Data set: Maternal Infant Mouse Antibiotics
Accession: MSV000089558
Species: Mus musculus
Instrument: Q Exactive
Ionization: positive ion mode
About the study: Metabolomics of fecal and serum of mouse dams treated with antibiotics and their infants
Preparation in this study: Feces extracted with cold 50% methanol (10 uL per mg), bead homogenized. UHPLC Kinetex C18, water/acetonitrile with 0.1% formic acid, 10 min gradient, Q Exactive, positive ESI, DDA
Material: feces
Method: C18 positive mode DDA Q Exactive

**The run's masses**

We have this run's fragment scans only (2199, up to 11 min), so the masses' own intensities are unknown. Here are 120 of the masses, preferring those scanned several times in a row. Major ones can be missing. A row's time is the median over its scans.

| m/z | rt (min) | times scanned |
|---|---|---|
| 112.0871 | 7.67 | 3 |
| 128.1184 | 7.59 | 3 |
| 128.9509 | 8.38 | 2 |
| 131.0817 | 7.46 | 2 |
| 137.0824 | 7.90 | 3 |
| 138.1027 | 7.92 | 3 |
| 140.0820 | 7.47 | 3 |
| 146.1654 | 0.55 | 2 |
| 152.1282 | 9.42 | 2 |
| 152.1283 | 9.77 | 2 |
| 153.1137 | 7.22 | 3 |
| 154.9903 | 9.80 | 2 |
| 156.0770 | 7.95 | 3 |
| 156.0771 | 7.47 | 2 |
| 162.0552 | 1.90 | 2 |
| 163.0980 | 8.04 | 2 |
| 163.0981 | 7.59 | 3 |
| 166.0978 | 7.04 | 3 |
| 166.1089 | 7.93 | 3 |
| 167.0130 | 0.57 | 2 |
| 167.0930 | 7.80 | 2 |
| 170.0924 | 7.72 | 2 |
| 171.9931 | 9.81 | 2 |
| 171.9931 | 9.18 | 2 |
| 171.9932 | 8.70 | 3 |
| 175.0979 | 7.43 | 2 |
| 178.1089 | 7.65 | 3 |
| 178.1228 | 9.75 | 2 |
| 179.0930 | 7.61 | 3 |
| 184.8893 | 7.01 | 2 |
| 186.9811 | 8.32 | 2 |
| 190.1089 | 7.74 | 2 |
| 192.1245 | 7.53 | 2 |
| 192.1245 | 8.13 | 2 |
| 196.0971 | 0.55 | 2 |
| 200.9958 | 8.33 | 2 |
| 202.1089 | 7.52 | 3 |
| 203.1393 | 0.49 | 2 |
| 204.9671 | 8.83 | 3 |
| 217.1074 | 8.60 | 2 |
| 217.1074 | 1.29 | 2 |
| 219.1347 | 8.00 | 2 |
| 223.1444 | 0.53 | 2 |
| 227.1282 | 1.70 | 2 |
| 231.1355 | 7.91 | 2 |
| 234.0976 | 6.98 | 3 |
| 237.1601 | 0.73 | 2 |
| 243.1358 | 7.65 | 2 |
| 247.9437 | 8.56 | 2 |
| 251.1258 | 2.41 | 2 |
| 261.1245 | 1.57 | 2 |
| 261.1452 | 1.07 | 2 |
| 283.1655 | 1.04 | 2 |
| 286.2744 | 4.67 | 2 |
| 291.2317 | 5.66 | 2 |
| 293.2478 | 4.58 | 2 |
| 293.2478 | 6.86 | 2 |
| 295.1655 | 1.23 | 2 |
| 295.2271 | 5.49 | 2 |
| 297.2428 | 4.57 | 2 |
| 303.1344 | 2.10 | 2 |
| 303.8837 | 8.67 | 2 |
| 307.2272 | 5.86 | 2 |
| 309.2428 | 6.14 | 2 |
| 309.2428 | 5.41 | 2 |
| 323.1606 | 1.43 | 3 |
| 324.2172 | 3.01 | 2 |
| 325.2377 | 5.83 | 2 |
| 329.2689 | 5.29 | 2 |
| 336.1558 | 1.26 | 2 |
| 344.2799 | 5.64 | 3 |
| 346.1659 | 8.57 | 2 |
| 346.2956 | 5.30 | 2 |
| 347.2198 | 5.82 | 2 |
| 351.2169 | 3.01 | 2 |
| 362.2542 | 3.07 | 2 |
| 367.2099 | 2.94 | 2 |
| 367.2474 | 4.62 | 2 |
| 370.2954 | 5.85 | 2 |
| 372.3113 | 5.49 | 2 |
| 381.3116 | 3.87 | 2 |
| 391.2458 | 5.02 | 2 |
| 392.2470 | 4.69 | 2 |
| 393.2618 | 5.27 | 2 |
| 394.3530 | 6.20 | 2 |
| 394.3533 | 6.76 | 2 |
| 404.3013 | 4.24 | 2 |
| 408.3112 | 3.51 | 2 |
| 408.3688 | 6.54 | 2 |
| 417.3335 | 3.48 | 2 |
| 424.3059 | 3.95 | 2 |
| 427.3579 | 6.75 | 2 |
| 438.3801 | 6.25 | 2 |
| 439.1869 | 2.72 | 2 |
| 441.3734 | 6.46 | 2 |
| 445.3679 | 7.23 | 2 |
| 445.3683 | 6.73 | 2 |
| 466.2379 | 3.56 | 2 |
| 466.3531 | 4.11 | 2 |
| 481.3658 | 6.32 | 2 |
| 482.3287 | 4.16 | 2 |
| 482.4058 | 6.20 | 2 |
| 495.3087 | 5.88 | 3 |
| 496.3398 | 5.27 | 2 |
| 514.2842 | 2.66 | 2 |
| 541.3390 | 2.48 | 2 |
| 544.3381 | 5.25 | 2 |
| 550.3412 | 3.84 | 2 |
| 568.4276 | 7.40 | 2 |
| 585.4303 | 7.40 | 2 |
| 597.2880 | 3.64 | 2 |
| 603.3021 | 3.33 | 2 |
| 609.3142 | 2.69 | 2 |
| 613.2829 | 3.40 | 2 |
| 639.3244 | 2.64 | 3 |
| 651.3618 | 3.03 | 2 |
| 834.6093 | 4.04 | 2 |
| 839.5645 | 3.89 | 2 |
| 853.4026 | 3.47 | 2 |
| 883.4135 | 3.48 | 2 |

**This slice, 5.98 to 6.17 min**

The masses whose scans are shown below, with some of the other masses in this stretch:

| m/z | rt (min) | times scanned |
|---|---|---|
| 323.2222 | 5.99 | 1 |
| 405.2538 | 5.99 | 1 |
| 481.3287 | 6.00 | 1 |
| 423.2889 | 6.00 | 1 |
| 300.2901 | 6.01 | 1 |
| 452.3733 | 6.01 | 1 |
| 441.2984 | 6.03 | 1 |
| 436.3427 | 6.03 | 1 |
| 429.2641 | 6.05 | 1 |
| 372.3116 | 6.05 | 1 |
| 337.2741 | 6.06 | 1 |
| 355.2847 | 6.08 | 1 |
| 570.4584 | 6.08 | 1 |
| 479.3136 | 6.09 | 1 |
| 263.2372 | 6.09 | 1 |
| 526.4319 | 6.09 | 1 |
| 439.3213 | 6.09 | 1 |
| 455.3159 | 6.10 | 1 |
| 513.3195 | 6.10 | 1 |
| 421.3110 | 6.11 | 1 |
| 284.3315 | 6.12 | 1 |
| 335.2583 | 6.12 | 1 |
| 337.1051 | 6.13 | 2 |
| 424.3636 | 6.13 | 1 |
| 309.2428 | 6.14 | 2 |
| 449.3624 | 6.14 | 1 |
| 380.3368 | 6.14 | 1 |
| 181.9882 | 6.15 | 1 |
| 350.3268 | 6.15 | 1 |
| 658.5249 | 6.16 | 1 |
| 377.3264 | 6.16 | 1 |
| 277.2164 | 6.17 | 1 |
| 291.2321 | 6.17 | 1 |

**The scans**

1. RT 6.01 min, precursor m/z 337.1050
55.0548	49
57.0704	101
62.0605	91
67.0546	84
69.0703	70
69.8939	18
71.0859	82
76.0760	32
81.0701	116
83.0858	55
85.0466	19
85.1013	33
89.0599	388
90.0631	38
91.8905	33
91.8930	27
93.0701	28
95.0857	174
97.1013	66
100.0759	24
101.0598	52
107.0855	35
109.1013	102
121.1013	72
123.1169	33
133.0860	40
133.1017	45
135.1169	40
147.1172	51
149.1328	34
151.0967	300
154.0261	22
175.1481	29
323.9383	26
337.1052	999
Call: Tentative composition C18H18NaO5+. (p = 0.51).
Peaks: 55.0548: C4H7+; 57.0704: C4H9+; 67.0546: C5H7+; 69.0703: C5H9+; 71.0859: C5H11+; 81.0701: C6H9+; 83.0858: C6H11+; 85.1013: C6H13+; 93.0701: C7H9+; 95.0857: C7H11+; 97.1013: C7H13+; 101.0598: C5H9O2+; 107.0855: C8H11+; 109.1013: C8H13+; 133.1017: C10H13+; 135.1169: C10H15+; 147.1172: C11H15+ (C7H3NaO5 lost); 337.1052: precursor

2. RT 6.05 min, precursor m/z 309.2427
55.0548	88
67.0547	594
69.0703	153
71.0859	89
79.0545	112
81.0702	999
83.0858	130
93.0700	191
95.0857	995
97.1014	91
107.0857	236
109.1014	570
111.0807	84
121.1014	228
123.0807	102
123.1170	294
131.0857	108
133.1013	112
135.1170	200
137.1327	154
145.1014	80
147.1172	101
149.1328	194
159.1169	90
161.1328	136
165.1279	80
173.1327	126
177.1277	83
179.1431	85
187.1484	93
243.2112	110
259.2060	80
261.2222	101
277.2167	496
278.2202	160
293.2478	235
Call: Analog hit: FA 18:3 methyl ester | [M+H]+ | delta +15.9949 | +O. Likely C19H32O3, observed as [M+H]+. Most simply an extra oxygen (hydroxylated or oxidized form), position undetermined. Treat the relationship as a lead only.
Peaks: 55.0548: C4H7+; 67.0547: C5H7+; 69.0703: C5H9+; 71.0859: C5H11+; 79.0545: C6H7+; 81.0702: C6H9+; 83.0858: C6H11+; 93.0700: C7H9+; 95.0857: C7H11+; 97.1014: C7H13+; 107.0857: C8H11+; 109.1014: C8H13+; 111.0807: C7H11O+ (C12H22O2 lost); 123.0807: C8H11O+ (C11H22O2 lost); 123.1170: C9H15+ (C10H18O3 lost); 131.0857: C10H11+; 133.1013: C10H13+ (C9H20O3 lost); 135.1170: C10H15+ (C9H18O3 lost); 137.1327: C10H17+ (C9H16O3 lost); 145.1014: C11H13+; 147.1172: C11H15+ (C8H18O3 lost); 149.1328: C11H17+ (C8H16O3 lost); 159.1169: C12H15+; 161.1328: C12H17+ (C7H16O3 lost); 165.1279: C11H17O+ (C8H16O2 lost); 177.1277: C12H17O+ (C7H16O2 lost); 179.1431: C12H19O+ (C7H14O2 lost); 261.2222: C18H29O+ (CH4O2 lost); 277.2167: C18H29O2+ (CH4O lost)

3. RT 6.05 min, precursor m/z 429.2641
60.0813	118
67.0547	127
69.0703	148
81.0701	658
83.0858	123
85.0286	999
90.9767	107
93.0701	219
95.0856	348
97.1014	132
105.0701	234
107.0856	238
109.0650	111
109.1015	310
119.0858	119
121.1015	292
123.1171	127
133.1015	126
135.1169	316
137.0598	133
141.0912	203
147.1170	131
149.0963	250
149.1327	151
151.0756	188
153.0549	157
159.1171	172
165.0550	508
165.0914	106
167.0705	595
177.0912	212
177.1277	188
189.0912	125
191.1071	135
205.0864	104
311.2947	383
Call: Tentative composition C26H37O5+. The call may need more than this one scan. (p = 0.63).
Peaks: 67.0547: C5H7+; 69.0703: C5H9+; 81.0701: C6H9+; 83.0858: C6H11+; 85.0286: C4H5O2+; 93.0701: C7H9+; 95.0856: C7H11+; 97.1014: C7H13+; 105.0701: C8H9+; 107.0856: C8H11+; 109.0650: C7H9O+; 109.1015: C8H13+; 119.0858: C9H11+; 123.1171: C9H15+; 133.1015: C10H13+; 135.1169: C10H15+; 137.0598: C8H9O2+; 141.0912: C8H13O2+; 147.1170: C11H15+; 149.0963: C10H13O+; 149.1327: C11H17+; 151.0756: C9H11O2+; 153.0549: C8H9O3+; 159.1171: C12H15+; 165.0550: C9H9O3+; 165.0914: C10H13O2+; 167.0705: C9H11O3+; 177.0912: C11H13O2+; 177.1277: C12H17O+; 189.0912: C12H13O2+; 191.1071: C12H15O2+; 205.0864: C12H13O3+

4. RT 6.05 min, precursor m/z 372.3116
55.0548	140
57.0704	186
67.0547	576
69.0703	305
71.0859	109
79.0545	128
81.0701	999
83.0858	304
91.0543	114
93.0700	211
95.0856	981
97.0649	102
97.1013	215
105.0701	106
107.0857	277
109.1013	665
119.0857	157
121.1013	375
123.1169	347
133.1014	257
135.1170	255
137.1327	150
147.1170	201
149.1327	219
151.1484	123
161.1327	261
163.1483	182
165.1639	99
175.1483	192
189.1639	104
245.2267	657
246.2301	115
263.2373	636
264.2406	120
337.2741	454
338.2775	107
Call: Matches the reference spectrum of MG 18:2: C21H38O4, ion [M+NH4]+. Double-bond position and branching are not determined.
Peaks: 71.0859: C5H11+; 79.0545: C6H7+; 81.0701: C6H9+; 83.0858: C6H11+; 91.0543: C7H7+; 93.0700: C7H9+; 95.0856: C7H11+; 97.0649: C6H9O+; 97.1013: C7H13+; 105.0701: C8H9+; 107.0857: C8H11+; 109.1013: C8H13+; 119.0857: C9H11+; 123.1169: C9H15+; 133.1014: C10H13+; 135.1170: C10H15+; 137.1327: C10H17+; 147.1170: C11H15+; 149.1327: C11H17+; 151.1484: C11H19+; 161.1327: C12H17+; 163.1483: C12H19+; 165.1639: C12H21+; 175.1483: C13H19+; 189.1639: C14H21+; 245.2267: C18H29+; 263.2373: C18H31O+; 337.2741: C21H37O3+ (H2O + NH3 lost)

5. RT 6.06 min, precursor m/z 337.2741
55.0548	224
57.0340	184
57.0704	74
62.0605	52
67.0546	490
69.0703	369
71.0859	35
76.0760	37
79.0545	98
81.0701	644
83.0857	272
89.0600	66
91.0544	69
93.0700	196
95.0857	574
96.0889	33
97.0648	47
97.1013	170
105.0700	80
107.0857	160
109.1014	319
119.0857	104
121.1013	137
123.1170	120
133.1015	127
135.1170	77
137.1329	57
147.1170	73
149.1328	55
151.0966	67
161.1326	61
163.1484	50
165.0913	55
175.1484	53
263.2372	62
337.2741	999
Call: Comes out with scan 4, and the two masses fit one molecule, C21H38O4, as [M+NH4]+ there and [M+H-H2O]+ here. The ion is then C21H37O3+.
Peaks: 55.0548: C4H7+; 57.0340: C3H5O+; 57.0704: C4H9+; 67.0546: C5H7+; 69.0703: C5H9+; 71.0859: C5H11+; 79.0545: C6H7+; 81.0701: C6H9+; 83.0857: C6H11+; 91.0544: C7H7+; 93.0700: C7H9+; 95.0857: C7H11+; 97.0648: C6H9O+; 97.1013: C7H13+; 105.0700: C8H9+; 107.0857: C8H11+; 109.1014: C8H13+; 119.0857: C9H11+; 123.1170: C9H15+; 133.1015: C10H13+; 135.1170: C10H15+; 137.1329: C10H17+; 147.1170: C11H15+ (C10H22O3 lost); 149.1328: C11H17+ (C10H20O3 lost); 161.1326: C12H17+ (C9H20O3 lost); 163.1484: C12H19+ (C9H18O3 lost); 165.0913: C10H13O2+ (C11H24O lost); 175.1484: C13H19+ (C8H18O3 lost); 263.2372: C18H31O+ (C3H6O2 lost); 337.2741: precursor

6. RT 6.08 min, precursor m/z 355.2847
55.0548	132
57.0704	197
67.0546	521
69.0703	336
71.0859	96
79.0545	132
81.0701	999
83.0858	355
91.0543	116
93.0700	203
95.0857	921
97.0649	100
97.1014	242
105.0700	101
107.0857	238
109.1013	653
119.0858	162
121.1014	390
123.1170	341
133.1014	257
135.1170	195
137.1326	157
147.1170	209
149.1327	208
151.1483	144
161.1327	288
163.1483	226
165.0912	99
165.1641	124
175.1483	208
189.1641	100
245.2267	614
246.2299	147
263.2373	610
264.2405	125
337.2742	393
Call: Elutes with scan 4, and together they fit one molecule, C21H38O4, as [M+NH4]+ there and [M+H]+ here. That would make the ion C21H39O4+.
Peaks: 55.0548: C4H7+; 57.0704: C4H9+; 67.0546: C5H7+; 69.0703: C5H9+; 71.0859: C5H11+; 79.0545: C6H7+; 81.0701: C6H9+; 83.0858: C6H11+; 91.0543: C7H7+; 93.0700: C7H9+; 95.0857: C7H11+; 97.0649: C6H9O+; 97.1014: C7H13+; 105.0700: C8H9+; 107.0857: C8H11+; 109.1013: C8H13+; 119.0858: C9H11+; 123.1170: C9H15+; 133.1014: C10H13+; 135.1170: C10H15+; 137.1326: C10H17+; 147.1170: C11H15+; 149.1327: C11H17+; 151.1483: C11H19+; 161.1327: C12H17+; 163.1483: C12H19+ (C9H20O4 lost); 165.0912: C10H13O2+; 165.1641: C12H21+ (C9H18O4 lost); 175.1483: C13H19+; 189.1641: C14H21+; 245.2267: C18H29+; 263.2373: C18H31O+ (C3H8O3 lost); 337.2742: C21H37O3+ (H2O lost)

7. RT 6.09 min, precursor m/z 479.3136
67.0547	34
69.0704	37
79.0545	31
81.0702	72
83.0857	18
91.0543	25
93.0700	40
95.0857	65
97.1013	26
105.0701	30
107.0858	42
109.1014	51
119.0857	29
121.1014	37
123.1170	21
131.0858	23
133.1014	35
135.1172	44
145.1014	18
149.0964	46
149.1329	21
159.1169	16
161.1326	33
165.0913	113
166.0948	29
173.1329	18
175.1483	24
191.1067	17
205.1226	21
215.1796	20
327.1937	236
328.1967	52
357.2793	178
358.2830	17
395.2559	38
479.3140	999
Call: Tentative composition C29H44NaO4+. (p = 0.52).
Peaks: 67.0547: C5H7+; 69.0704: C5H9+; 79.0545: C6H7+; 81.0702: C6H9+; 83.0857: C6H11+; 91.0543: C7H7+; 93.0700: C7H9+; 95.0857: C7H11+; 97.1013: C7H13+; 105.0701: C8H9+; 107.0858: C8H11+; 109.1014: C8H13+; 119.0857: C9H11+; 123.1170: C9H15+; 131.0858: C10H11+; 133.1014: C10H13+; 135.1172: C10H15+; 145.1014: C11H13+; 149.0964: C10H13O+; 149.1329: C11H17+; 159.1169: C12H15+; 161.1326: C12H17+; 165.0913: C10H13O2+; 173.1329: C13H17+; 175.1483: C13H19+; 191.1067: C12H15O2+; 205.1226: C13H17O2+; 215.1796: C16H23+; 327.1937: C19H28NaO3+ (C10H16O lost); 357.2793: C24H37O2+ (C5H7NaO2 lost); 395.2559: C24H36NaO3+ (C5H8O lost); 479.3140: precursor

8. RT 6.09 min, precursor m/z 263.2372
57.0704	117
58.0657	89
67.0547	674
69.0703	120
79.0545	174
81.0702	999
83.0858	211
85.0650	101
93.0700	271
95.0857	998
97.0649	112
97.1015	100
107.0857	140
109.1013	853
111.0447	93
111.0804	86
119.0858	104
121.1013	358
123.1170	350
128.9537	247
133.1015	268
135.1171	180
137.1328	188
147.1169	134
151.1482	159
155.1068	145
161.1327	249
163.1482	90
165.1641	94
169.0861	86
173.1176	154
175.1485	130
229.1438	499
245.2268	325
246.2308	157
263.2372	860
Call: The ion is C18H31O+. (p = 1.00).
Peaks: 57.0704: C4H9+; 67.0547: C5H7+ (C13H24O lost); 69.0703: C5H9+ (C13H22O lost); 79.0545: C6H7+ (C12H24O lost); 81.0702: C6H9+ (C12H22O lost); 83.0858: C6H11+ (C12H20O lost); 85.0650: C5H9O+ (C13H22 lost); 93.0700: C7H9+ (C11H22O lost); 95.0857: C7H11+ (C11H20O lost); 97.0649: C6H9O+ (C12H22 lost); 97.1015: C7H13+ (C11H18O lost); 107.0857: C8H11+ (C10H20O lost); 109.1013: C8H13+ (C10H18O lost); 111.0804: C7H11O+ (C11H20 lost); 119.0858: C9H11+ (C9H20O lost); 123.1170: C9H15+ (C9H16O lost); 133.1015: C10H13+ (C8H18O lost); 135.1171: C10H15+ (C8H16O lost); 137.1328: C10H17+ (C8H14O lost); 147.1169: C11H15+ (C7H16O lost); 151.1482: C11H19+ (C7H12O lost); 161.1327: C12H17+ (C6H14O lost); 163.1482: C12H19+ (C6H12O lost); 165.1641: C12H21+ (C6H10O lost); 175.1485: C13H19+ (C5H12O lost); 245.2268: C18H29+ (H2O lost); 263.2372: precursor

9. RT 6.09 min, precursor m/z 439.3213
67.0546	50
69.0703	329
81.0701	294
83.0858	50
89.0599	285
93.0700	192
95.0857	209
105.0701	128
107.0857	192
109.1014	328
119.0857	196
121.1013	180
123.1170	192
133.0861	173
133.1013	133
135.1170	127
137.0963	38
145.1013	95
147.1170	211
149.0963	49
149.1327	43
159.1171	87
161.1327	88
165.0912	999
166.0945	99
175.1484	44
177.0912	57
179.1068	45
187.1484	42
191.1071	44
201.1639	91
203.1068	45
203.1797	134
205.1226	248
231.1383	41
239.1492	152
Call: The ion is C29H43O3+. (p = 1.00). Class: Prenol lipids.
Structure candidates, most likely first: CC(=CCCC(C)=CCCC1(C)CCc2c(C)c(O)c(C)c(C)c2O1)CCC=C(CO)CO as [M+H-H2O]+ (0.15); CC(=CCCC(C)=CCCC1(C)CCc2c(C)c(O)c(C)c(C)c2O1)CCC=C1COC1 as [M+H]+ (0.04); CC(=CCCC(C)=CCCC(C)(O)CCc1c(C)c(O)c(C)c(C)c1O)CCC=C1COC1 as [M+H-H2O]+ (0.04); other (0.77)
Peaks: 67.0546: C5H7+; 69.0703: C5H9+; 81.0701: C6H9+; 83.0858: C6H11+; 93.0700: C7H9+; 95.0857: C7H11+; 105.0701: C8H9+; 107.0857: C8H11+; 109.1014: C8H13+; 119.0857: C9H11+; 123.1170: C9H15+; 133.1013: C10H13+; 135.1170: C10H15+; 145.1013: C11H13+; 147.1170: C11H15+; 149.0963: C10H13O+; 149.1327: C11H17+; 159.1171: C12H15+; 161.1327: C12H17+; 165.0912: C10H13O2+; 175.1484: C13H19+; 177.0912: C11H13O2+; 179.1068: C11H15O2+; 187.1484: C14H19+; 191.1071: C12H15O2+; 201.1639: C15H21+; 203.1068: C13H15O2+; 203.1797: C15H23+; 205.1226: C13H17O2+; 231.1383: C15H19O2+

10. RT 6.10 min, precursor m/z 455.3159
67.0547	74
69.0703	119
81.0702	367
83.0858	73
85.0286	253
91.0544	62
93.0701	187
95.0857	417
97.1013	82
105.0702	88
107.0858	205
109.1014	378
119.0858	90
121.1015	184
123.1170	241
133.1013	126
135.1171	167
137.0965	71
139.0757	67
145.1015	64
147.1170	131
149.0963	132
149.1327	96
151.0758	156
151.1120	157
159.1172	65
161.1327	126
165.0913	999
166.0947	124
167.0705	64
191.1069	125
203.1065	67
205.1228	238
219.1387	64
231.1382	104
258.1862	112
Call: The ion is C29H43O4+. (p = 0.99).
Peaks: 67.0547: C5H7+; 69.0703: C5H9+; 81.0702: C6H9+; 83.0858: C6H11+; 85.0286: C4H5O2+; 91.0544: C7H7+; 93.0701: C7H9+; 95.0857: C7H11+; 97.1013: C7H13+; 105.0702: C8H9+; 107.0858: C8H11+; 109.1014: C8H13+; 119.0858: C9H11+; 123.1170: C9H15+; 133.1013: C10H13+; 135.1171: C10H15+; 137.0965: C9H13O+; 139.0757: C8H11O2+; 145.1015: C11H13+; 147.1170: C11H15+; 149.0963: C10H13O+; 149.1327: C11H17+; 151.0758: C9H11O2+; 151.1120: C10H15O+; 159.1172: C12H15+; 161.1327: C12H17+; 165.0913: C10H13O2+; 167.0705: C9H11O3+; 191.1069: C12H15O2+; 203.1065: C13H15O2+; 205.1228: C13H17O2+; 219.1387: C14H19O2+; 231.1382: C15H19O2+

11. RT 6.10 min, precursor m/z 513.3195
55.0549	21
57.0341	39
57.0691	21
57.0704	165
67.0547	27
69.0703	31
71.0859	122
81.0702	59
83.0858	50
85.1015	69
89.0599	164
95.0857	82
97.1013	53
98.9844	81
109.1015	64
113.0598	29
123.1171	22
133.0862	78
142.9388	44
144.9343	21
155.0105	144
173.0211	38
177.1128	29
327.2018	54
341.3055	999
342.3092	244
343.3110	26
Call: Tentatively the lipid LPG 18:0 (C24H49O9P, [M+H]+). (p = 0.61).
Peaks: 57.0704: C4H9+; 71.0859: C5H11+; 81.0702: C6H9+; 83.0858: C6H11+; 85.1015: C6H13+; 89.0599: C4H9O2+; 95.0857: C7H11+; 97.1013: C7H13+; 98.9844: H4O4P+; 109.1015: C8H13+; 133.0862: C6H13O3+; 155.0105: C3H8O5P+; 341.3055: C21H41O3+ (C3H9O6P lost)

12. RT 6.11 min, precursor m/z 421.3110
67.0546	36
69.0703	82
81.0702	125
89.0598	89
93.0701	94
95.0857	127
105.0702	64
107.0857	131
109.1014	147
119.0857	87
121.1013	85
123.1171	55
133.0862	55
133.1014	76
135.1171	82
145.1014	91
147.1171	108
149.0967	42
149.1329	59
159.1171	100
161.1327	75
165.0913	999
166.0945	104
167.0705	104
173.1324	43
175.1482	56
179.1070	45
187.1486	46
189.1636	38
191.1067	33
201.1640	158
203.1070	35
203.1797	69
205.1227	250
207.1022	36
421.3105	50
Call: Tentative composition C29H41O2+. (p = 0.76).
Structure candidates, most likely first: CC(C)=CCCC(C)=CC=CC(C)=CC=CC1(C)CCc2c(C)c(O)c(C)c(C)c2O1 as [M+H]+ (0.19); COc1cc(C)c(OC)c(CC=C(C)CC(O)C=C(C)CCC=C(C)C(O)CC=C(C)C)c1 as [M+H-2H2O]+ (in silico) (0.05); CC(=CCCC(C)=CCCC1(C)CCc2c(C)c(O)c(C)c(C)c2O1)CCC=C(CO)CO as [M+H-2H2O]+ (0.03); other (0.73)
Peaks: 69.0703: C5H9+; 81.0702: C6H9+; 93.0701: C7H9+; 95.0857: C7H11+; 105.0702: C8H9+; 107.0857: C8H11+; 109.1014: C8H13+; 119.0857: C9H11+; 123.1171: C9H15+; 133.1014: C10H13+; 135.1171: C10H15+; 145.1014: C11H13+; 147.1171: C11H15+; 149.0967: C10H13O+; 149.1329: C11H17+; 159.1171: C12H15+; 161.1327: C12H17+; 165.0913: C10H13O2+; 173.1324: C13H17+; 175.1482: C13H19+; 179.1070: C11H15O2+; 187.1486: C14H19+; 201.1640: C15H21+; 203.1797: C15H23+; 205.1227: C13H17O2+; 421.3105: precursor

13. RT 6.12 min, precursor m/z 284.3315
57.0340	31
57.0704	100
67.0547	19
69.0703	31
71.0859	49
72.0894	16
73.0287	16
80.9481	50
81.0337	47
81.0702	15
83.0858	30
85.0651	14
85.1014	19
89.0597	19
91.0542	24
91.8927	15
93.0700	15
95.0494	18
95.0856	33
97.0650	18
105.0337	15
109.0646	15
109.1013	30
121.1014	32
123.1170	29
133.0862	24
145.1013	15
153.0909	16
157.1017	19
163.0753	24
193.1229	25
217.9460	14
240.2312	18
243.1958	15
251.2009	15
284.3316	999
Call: Tentative composition C19H42N+.

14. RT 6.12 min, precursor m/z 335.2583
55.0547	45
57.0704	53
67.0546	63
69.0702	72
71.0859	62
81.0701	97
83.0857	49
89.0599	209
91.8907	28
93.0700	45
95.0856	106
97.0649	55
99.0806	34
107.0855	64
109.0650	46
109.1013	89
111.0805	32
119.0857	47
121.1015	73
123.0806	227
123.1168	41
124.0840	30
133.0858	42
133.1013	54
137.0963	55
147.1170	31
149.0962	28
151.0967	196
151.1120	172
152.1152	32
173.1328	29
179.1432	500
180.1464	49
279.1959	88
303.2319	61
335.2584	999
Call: The ion is C21H35O3+. (p = 0.99).
Structure candidates, most likely first: methyl 9-(3,4-dimethyl-5-pentylfuran-2-yl)non-8-enoate, CCCCCc1oc(C=CCCCCCCC(=O)OC)c(C)c1C as [M+H]+ (0.23); CCCCCc1oc(C(O)CCCCCCCC(=O)OC)c(C)c1C as [M+H-H2O]+ (0.04); other (0.73)
Peaks: 55.0547: C4H7+; 57.0704: C4H9+; 67.0546: C5H7+; 69.0702: C5H9+; 71.0859: C5H11+; 81.0701: C6H9+; 83.0857: C6H11+; 93.0700: C7H9+; 95.0856: C7H11+; 97.0649: C6H9O+; 99.0806: C6H11O+; 107.0855: C8H11+; 109.0650: C7H9O+; 109.1013: C8H13+; 111.0805: C7H11O+; 119.0857: C9H11+; 123.0806: C8H11O+; 123.1168: C9H15+; 133.1013: C10H13+; 137.0963: C9H13O+ (C12H22O2 lost); 147.1170: C11H15+ (C10H20O3 lost); 149.0962: C10H13O+ (C11H22O2 lost); 151.1120: C10H15O+ (C11H20O2 lost); 173.1328: C13H17+ (C8H18O3 lost); 179.1432: C12H19O+ (C9H16O2 lost); 279.1959: C17H27O3+ (C4H8 lost); 303.2319: C20H31O2+ (CH4O lost); 335.2584: precursor

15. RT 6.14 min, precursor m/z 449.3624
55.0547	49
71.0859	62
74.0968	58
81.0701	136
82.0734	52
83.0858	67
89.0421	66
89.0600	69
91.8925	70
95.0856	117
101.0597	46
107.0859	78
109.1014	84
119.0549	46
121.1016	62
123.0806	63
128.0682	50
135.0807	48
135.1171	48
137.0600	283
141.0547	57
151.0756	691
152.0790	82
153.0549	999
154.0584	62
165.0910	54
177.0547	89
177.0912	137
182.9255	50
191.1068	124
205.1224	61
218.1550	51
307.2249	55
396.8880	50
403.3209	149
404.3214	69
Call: Tentative composition C28H49O4+. (p = 0.84).
Structure candidates for C28H48O4 [M+H]+, most likely first: Typhasterol, CC(C)C(C)C(O)C(O)C(C)C1CCC2C3CC(=O)C4CC(O)CCC4(C)C3CCC12C (0.10); other (0.90)
Peaks: 55.0547: C4H7+; 71.0859: C5H11+; 81.0701: C6H9+; 83.0858: C6H11+; 95.0856: C7H11+; 101.0597: C5H9O2+; 107.0859: C8H11+; 109.1014: C8H13+; 123.0806: C8H11O+; 135.0807: C9H11O+; 135.1171: C10H15+; 137.0600: C8H9O2+; 141.0547: C7H9O3+; 151.0756: C9H11O2+; 153.0549: C8H9O3+; 165.0910: C10H13O2+; 177.0547: C10H9O3+; 177.0912: C11H13O2+; 191.1068: C12H15O2+; 205.1224: C13H17O2+; 403.3209: C26H43O3+ (C2H6O lost)

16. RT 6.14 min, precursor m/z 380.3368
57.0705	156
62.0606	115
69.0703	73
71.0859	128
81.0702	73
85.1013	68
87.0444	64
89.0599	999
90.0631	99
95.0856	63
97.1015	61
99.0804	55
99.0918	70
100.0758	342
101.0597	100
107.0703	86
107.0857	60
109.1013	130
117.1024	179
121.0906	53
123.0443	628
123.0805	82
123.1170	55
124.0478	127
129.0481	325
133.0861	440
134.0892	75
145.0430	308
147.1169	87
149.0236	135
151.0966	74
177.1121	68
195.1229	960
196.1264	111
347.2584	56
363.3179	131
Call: Tentative composition C20H46NO5+. A better scan would help confirm this. (p = 0.80).
Peaks: 57.0705: C4H9+; 69.0703: C5H9+; 71.0859: C5H11+; 81.0702: C6H9+; 85.1013: C6H13+; 87.0444: C4H7O2+; 95.0856: C7H11+; 97.1015: C7H13+; 99.0804: C6H11O+; 101.0597: C5H9O2+; 107.0703: C4H11O3+; 107.0857: C8H11+; 109.1013: C8H13+; 123.0805: C8H11O+; 123.1170: C9H15+; 147.1169: C11H15+; 151.0966: C6H15O4+; 195.1229: C8H19O5+ (C12H27N lost)

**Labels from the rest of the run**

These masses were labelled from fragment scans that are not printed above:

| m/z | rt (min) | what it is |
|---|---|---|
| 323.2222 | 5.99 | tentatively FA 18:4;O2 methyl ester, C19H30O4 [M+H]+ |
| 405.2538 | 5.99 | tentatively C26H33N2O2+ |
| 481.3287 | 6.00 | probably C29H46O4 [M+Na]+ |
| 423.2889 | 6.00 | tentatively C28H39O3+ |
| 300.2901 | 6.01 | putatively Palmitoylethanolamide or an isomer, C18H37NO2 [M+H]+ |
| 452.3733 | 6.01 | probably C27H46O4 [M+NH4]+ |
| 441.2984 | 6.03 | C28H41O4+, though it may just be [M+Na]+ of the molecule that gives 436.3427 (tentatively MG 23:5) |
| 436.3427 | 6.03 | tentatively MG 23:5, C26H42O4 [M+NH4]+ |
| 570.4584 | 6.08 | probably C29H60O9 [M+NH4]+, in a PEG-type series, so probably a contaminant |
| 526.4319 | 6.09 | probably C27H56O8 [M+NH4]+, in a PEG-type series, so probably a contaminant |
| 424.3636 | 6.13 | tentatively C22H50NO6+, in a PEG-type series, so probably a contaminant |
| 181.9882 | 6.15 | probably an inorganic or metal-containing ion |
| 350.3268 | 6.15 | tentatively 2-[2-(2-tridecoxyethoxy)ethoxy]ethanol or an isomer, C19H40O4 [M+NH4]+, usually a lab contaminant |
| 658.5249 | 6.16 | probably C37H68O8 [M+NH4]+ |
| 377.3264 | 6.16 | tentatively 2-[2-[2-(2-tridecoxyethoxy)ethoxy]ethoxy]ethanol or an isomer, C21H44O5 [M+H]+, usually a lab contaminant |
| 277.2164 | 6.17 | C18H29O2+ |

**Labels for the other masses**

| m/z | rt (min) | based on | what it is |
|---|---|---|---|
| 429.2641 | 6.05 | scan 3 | tentatively C26H37O5+ |
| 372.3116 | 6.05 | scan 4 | putatively MG 18:2, C21H38O4 [M+NH4]+ |
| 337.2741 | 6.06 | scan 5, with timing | probably [M+H-H2O]+ of the molecule that gives 372.3116 (putatively MG 18:2) |
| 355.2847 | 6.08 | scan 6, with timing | probably [M+H]+ of the molecule that gives 372.3116 (putatively MG 18:2) |
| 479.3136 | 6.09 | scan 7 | tentatively C29H44NaO4+ |
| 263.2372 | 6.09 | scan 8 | C18H31O+ |
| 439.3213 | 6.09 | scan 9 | C29H43O3+ |
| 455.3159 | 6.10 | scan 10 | C29H43O4+ |
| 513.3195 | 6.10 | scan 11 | tentatively LPG 18:0, C24H49O9P [M+H]+ |
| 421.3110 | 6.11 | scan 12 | tentatively C29H41O2+ |
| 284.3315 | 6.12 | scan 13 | tentatively C19H42N+ |
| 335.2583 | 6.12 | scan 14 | C21H35O3+ |
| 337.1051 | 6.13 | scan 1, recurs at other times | tentatively C18H18NaO5+ (perhaps background, or a peak's tail) |
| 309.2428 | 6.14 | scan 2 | probably C19H32O3 [M+H]+ |
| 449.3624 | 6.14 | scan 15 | tentatively C28H49O4+ |
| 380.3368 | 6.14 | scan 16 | tentatively C20H46NO5+, in a PEG-type series, so probably a contaminant |
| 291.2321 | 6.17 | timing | probably [M+H-H2O]+ of the molecule that gives 309.2428 (C19H32O3) |

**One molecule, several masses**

- At 6.05 min, 3 masses probably come from one molecule, putatively MG 18:2 (C21H38O4): 372.3116 [M+NH4]+, 355.2847 [M+H]+ and 337.2741 [M+H-H2O]+.
- At 6.14 min, 2 masses probably come from one molecule, C19H32O3: 309.2428 [M+H]+ and 291.2321 [M+H-H2O]+.